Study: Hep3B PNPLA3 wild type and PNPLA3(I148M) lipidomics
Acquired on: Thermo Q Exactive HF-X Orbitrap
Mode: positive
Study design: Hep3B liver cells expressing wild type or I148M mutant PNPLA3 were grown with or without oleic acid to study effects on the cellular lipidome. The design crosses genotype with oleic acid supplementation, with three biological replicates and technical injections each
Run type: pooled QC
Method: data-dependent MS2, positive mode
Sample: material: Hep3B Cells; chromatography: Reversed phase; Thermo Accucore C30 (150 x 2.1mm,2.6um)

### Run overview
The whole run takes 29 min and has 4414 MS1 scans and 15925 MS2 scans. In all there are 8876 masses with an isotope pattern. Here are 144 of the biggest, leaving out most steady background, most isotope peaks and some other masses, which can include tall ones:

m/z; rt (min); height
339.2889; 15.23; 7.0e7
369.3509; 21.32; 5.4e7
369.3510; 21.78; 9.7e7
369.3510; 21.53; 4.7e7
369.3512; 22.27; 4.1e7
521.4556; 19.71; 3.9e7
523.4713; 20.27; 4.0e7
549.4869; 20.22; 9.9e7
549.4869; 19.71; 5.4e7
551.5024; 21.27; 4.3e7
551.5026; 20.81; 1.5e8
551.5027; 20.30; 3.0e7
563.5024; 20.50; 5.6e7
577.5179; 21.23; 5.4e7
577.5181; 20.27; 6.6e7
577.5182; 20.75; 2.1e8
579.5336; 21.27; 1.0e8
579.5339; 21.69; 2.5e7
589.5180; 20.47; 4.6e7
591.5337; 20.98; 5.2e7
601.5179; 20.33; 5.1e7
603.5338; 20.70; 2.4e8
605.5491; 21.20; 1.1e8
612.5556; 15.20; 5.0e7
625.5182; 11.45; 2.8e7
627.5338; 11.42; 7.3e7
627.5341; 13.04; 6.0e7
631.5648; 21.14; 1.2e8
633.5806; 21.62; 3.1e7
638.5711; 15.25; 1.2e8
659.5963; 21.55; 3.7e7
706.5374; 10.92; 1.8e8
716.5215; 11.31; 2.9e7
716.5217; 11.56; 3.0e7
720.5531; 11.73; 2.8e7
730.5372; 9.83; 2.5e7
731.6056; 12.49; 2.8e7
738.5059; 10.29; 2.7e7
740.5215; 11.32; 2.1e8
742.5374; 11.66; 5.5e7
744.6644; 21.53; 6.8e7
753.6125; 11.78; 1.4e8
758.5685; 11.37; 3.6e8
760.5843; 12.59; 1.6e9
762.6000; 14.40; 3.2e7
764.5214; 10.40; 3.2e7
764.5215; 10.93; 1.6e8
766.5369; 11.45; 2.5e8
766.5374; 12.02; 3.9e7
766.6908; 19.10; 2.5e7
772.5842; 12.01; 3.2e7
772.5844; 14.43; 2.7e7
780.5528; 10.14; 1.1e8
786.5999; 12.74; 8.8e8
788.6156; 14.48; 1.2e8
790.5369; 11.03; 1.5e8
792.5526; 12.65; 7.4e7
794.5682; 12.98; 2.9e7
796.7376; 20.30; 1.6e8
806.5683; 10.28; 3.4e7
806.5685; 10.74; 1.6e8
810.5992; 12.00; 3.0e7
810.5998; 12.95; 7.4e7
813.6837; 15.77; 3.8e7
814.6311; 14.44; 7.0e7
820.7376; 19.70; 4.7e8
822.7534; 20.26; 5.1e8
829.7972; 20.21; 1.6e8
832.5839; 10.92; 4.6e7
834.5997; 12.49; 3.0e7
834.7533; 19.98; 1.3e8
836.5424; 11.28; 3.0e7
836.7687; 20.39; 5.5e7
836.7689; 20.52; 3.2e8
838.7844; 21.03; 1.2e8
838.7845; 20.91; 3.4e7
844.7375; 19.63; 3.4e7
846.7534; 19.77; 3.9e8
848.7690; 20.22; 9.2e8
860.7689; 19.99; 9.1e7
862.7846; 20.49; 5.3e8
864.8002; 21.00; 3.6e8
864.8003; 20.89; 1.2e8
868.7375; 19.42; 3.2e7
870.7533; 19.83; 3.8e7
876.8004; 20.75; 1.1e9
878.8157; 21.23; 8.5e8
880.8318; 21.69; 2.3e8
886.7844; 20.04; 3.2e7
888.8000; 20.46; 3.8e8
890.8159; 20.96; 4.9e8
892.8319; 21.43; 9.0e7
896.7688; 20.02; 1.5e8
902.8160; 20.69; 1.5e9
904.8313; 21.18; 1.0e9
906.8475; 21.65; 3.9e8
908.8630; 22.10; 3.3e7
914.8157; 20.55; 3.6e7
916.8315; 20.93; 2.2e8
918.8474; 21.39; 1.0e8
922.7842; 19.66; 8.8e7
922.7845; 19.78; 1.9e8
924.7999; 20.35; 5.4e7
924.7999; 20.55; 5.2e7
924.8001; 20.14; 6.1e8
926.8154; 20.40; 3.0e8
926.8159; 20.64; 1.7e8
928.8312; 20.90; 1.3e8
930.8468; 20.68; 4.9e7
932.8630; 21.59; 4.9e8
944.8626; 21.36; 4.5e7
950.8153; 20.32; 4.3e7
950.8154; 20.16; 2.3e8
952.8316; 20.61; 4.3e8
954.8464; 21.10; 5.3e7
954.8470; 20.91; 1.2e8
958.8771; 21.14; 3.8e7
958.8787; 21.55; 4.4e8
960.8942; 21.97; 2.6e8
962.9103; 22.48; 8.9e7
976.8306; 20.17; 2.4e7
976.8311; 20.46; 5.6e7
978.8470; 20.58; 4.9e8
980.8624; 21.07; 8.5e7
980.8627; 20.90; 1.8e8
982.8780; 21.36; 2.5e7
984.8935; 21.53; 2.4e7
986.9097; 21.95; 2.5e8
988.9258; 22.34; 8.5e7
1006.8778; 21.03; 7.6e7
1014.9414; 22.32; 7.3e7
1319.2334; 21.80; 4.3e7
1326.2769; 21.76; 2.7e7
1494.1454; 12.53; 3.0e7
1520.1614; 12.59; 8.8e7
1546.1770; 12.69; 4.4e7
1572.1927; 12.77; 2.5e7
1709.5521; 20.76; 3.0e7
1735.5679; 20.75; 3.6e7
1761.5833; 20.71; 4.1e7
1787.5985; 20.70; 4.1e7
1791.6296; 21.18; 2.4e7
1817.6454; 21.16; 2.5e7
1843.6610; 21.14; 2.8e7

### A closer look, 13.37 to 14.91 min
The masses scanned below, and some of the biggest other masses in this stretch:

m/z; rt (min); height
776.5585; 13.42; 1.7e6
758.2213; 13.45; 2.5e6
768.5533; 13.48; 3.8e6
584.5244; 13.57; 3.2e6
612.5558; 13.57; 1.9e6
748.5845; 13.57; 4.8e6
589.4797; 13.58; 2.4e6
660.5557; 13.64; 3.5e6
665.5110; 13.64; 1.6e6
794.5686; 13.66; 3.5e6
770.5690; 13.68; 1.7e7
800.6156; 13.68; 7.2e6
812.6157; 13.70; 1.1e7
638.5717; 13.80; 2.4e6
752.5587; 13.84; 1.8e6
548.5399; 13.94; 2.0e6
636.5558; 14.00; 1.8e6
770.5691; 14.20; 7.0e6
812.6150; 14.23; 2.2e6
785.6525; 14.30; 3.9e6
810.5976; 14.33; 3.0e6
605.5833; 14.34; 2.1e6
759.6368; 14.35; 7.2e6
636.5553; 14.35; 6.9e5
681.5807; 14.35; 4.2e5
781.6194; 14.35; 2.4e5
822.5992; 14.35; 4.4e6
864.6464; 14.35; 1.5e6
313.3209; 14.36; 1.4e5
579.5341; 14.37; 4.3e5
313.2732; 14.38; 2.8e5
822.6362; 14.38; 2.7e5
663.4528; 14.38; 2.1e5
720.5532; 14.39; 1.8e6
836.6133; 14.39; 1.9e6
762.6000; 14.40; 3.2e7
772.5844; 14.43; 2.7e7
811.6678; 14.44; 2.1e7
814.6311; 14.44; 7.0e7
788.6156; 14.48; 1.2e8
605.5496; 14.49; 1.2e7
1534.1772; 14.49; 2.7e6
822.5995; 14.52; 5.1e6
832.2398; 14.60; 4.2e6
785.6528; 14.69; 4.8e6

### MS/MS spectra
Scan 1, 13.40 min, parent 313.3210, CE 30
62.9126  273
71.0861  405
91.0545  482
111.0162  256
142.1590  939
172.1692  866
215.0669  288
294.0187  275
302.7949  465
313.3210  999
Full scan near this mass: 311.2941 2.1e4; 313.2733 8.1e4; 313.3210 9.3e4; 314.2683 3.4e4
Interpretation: Best ion formula, uncertain: C19H41N2O+.
Fragment ions: 313.3210: C19H41N2O+ (precursor) | 172.1692: C10H22NO+ | 142.1590: C9H20N+ | 91.0545: C7H7+ | 71.0861: C5H11+

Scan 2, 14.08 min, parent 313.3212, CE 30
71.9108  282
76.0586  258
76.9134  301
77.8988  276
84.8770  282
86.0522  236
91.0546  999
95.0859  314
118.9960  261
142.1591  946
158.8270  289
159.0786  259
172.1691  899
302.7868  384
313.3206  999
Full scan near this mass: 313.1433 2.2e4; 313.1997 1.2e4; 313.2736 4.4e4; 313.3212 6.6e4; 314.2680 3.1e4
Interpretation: Best ion formula, uncertain: C19H41N2O+. This spectrum alone may not be enough to confirm it. The spectrum may be mixed.
Chance of each structure for C19H40N2O [M+H]+: CCCCCCCCNCCC(=O)NCCCCCCCC (in silico), p=11% | something else, p=89%
Fragment ions: 313.3206: C19H41N2O+ (precursor) | 172.1691: C10H22NO+ | 142.1591: C9H20N+ | 95.0859: C7H11+ | 91.0546: C7H7+

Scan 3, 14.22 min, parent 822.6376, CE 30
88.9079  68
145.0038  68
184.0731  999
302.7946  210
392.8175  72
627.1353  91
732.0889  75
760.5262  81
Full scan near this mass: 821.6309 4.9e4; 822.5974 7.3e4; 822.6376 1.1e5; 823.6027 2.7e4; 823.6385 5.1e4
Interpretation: Level 3: PC O-40:5 | C48H88NO7P | [M+H]+.
Fragment ions: 184.0731: C5H15NO4P+

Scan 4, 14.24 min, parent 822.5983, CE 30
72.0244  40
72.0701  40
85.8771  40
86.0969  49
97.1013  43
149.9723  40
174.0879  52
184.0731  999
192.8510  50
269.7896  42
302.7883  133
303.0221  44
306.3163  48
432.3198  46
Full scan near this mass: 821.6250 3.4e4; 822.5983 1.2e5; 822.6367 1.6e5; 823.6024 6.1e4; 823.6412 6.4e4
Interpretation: Ion formula C45H86NNaO8P+; adduct and structure open. This ion alone may not settle the call.
Fragment ions: 306.3163: C21H40N+ | 97.1013: C7H13+ | 86.0969: C5H12N+

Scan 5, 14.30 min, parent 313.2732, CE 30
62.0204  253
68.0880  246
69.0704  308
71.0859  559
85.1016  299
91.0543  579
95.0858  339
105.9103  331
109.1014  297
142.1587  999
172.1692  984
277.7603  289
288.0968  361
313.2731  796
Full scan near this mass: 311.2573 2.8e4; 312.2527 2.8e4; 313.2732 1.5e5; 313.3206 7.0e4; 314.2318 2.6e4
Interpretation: Best ion formula, uncertain: C19H37O3+. May be an in-source fragment.

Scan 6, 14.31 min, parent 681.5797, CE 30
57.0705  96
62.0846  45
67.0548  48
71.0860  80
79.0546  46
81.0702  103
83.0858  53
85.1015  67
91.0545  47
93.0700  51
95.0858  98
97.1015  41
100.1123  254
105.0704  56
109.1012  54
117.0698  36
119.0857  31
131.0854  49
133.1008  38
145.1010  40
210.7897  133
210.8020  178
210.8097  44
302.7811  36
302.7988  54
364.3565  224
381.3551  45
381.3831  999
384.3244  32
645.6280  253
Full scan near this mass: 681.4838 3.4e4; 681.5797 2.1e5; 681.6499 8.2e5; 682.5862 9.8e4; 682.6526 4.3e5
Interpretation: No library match. No formula scored well. The spectrum may be mixed.

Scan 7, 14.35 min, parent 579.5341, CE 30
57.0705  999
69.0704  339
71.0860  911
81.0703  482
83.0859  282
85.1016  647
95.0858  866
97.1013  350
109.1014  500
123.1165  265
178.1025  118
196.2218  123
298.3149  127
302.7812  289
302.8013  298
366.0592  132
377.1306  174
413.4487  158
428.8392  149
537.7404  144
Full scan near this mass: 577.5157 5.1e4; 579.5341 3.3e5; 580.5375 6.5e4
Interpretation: C37H71O4+; most likely C37H72O5 as [M+H-H2O]+. No structure assigned. Likely class: Glycerolipids.
Fragment ions: 123.1165: C9H15+ | 109.1014: C8H13+ | 97.1013: C7H13+ | 95.0858: C7H11+ | 85.1016: C6H13+ | 83.0859: C6H11+ | 81.0703: C6H9+ | 71.0860: C5H11+ | 69.0704: C5H9+ | 57.0705: C4H9+

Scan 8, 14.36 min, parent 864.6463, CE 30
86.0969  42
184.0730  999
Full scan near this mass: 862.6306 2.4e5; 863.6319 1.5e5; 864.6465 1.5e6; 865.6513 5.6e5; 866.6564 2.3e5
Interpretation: C50H91NO8P+; most likely C50H90NO8P as [M+H]+. No structure assigned. Likely class: Glycerophospholipids.
Fragment ions: 184.0730: C5H15NO4P+ | 86.0969: C5H12N+

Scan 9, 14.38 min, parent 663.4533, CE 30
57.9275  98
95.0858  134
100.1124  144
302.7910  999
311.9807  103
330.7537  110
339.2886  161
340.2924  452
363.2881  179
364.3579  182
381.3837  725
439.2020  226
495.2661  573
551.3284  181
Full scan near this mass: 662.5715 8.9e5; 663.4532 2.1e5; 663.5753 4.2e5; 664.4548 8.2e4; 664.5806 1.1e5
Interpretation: Best ion formula, uncertain: C42H64O4P+. This spectrum alone may not be enough to confirm it. The spectrum may be mixed.

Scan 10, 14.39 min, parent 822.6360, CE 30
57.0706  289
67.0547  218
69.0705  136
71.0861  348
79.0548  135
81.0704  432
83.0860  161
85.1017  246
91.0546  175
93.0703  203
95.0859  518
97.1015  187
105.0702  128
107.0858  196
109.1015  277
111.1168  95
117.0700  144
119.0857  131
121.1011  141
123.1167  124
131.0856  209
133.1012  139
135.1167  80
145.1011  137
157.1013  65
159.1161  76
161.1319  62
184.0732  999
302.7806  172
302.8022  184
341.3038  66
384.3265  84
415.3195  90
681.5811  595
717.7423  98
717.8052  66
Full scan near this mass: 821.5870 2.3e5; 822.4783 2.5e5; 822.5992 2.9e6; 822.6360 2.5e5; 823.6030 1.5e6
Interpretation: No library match. No formula scored well. The spectrum may be mixed.

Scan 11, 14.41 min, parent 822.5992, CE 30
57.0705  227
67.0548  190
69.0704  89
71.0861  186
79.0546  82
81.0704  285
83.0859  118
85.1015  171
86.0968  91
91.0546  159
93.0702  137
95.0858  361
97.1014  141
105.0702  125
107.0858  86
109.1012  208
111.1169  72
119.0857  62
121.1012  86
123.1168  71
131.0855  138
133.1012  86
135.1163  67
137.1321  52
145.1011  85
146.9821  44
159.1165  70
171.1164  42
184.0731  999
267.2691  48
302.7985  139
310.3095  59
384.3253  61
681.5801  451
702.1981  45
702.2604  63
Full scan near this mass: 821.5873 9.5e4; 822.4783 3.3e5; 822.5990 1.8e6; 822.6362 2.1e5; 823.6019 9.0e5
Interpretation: Best ion formula, uncertain: C47H85NO8P+.
Fragment ions: 267.2691: C18H35O+ | 184.0731: C5H15NO4P+ | 171.1164: C13H15+ | 159.1165: C12H15+ | 145.1011: C11H13+ | 137.1321: C10H17+ | 135.1163: C10H15+ | 133.1012: C10H13+ | 131.0855: C10H11+ | 123.1168: C9H15+ | 121.1012: C9H13+ | 119.0857: C9H11+ | 111.1169: C8H15+ | 109.1012: C8H13+ | 107.0858: C8H11+ | 105.0702: C8H9+ | 97.1014: C7H13+ | 95.0858: C7H11+ | 93.0702: C7H9+ | 91.0546: C7H7+ | 86.0968: C5H12N+ | 85.1015: C6H13+ | 83.0859: C6H11+ | 81.0704: C6H9+ | 79.0546: C6H7+ | 71.0861: C5H11+ | 69.0704: C5H9+ | 67.0548: C5H7+ | 57.0705: C4H9+

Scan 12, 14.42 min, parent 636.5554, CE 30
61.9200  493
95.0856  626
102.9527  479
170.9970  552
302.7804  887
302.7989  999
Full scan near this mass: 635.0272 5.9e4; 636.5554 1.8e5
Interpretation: Best ion formula, uncertain: C39H74NO5+. Some main peaks are unassigned, so the spectrum may be mixed.

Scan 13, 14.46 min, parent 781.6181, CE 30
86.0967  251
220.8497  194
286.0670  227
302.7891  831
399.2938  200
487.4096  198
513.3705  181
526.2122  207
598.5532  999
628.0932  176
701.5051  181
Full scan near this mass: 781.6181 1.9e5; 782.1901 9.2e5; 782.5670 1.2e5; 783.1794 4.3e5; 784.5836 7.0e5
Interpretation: Ion formula C43H87N2NaO6P+; adduct and structure open. This ion alone may not settle the call.

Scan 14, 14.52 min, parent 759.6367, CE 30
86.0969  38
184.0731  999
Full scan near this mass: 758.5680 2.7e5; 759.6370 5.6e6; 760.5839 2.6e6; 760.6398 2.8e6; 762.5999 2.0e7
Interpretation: Lipid SM 38:1;O2 (C43H87N2O6P, [M+H]+); chains and positions are not fixed.
Fragment ions: 184.0731: C5H15NO4P+

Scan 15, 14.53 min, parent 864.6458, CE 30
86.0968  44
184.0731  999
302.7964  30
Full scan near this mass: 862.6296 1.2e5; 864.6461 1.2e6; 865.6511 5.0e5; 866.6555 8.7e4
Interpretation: [M+H]+ of PC 42:5, C50H90NO8P (rule-based lipid annotation).
Fragment ions: 184.0731: C5H15NO4P+ | 86.0968: C5H12N+

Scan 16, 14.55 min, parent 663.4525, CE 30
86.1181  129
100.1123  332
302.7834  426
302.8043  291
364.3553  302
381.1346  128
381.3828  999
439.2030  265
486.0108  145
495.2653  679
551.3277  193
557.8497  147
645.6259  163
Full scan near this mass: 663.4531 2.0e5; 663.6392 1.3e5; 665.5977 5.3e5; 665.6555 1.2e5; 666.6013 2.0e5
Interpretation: C42H64O4P+; most likely C42H63O4P as [M+H]+. No structure assigned.

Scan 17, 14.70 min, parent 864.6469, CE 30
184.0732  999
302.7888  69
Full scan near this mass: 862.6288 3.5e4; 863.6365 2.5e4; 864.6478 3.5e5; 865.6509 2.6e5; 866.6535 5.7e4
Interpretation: PC 42:5, C50H90NO8P, [M+H]+; phosphatidylcholine by its class-specific fragments.
Fragment ions: 184.0732: C5H15NO4P+

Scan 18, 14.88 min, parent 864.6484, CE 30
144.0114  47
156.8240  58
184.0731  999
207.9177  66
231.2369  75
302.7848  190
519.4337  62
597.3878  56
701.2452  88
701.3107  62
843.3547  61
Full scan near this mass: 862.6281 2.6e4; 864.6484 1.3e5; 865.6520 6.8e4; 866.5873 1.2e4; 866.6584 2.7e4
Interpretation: Fragments are those of a phosphatidylcholine. Mass fits PC 42:5, C50H90NO8P, as [M+H]+.
Fragment ions: 184.0731: C5H15NO4P+

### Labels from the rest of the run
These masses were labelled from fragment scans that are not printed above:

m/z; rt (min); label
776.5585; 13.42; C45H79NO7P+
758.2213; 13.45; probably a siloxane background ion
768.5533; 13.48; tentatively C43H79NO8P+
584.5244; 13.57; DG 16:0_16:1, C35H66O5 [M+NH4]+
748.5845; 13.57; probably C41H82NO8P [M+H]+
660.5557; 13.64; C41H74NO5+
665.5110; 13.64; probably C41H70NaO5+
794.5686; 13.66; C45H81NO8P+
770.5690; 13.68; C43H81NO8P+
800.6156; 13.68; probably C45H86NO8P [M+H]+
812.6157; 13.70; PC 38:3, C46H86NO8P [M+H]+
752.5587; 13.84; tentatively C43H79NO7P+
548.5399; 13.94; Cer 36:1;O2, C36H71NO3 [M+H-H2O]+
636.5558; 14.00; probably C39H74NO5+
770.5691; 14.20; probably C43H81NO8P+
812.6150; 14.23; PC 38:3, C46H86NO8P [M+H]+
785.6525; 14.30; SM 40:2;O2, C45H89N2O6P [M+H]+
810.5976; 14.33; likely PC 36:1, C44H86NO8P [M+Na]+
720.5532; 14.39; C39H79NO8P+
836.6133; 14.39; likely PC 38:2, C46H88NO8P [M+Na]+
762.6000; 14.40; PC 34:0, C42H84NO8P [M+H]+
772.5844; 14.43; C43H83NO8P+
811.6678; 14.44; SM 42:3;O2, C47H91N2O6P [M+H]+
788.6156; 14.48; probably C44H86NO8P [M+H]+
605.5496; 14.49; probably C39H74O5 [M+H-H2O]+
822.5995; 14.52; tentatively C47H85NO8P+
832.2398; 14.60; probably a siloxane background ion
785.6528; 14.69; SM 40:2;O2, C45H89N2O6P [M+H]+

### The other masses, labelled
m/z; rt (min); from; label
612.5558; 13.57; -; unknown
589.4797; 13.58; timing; probably [M+Na]+ of the molecule that gives 584.5244 (DG 16:0_16:1)
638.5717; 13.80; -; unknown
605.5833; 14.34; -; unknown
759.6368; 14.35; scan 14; SM 38:1;O2, C43H87N2O6P [M+H]+
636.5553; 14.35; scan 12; tentatively C39H74NO5+ (the spectrum may be mixed)
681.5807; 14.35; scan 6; unknown
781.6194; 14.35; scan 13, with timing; probably [M+Na]+ of the molecule that gives 759.6368 (SM 38:1;O2)
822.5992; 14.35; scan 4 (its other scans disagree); probably C45H86NNaO8P+
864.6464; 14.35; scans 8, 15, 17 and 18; PC 42:5, C50H90NO8P [M+H]+
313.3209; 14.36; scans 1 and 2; tentatively C19H41N2O+
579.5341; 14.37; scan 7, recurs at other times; probably C37H72O5 [M+H-H2O]+ (perhaps background, or a peak's tail)
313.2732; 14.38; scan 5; tentatively C19H37O3+
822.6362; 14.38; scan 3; PC O-40:5, C48H88NO7P [M+H]+
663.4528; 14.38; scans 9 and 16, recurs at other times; probably C42H63O4P [M+H]+ (perhaps background, or a peak's tail)
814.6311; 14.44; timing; probably [M+H]+ of the molecule that gives 836.6133 (likely PC 38:2)
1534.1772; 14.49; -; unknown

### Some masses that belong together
- At 13.57 min, 2 masses probably come from one molecule, DG 16:0_16:1 (C35H66O5): 584.5244 [M+NH4]+ and 589.4797 [M+Na]+.
- At 14.35 min, 2 masses probably come from one molecule, SM 38:1;O2 (C43H87N2O6P): 759.6368 [M+H]+ and 781.6194 [M+Na]+.
- At 14.39 min, 2 masses probably come from one molecule, likely PC 38:2 (C46H88NO8P): 836.6133 [M+Na]+ and 814.6311 [M+H]+.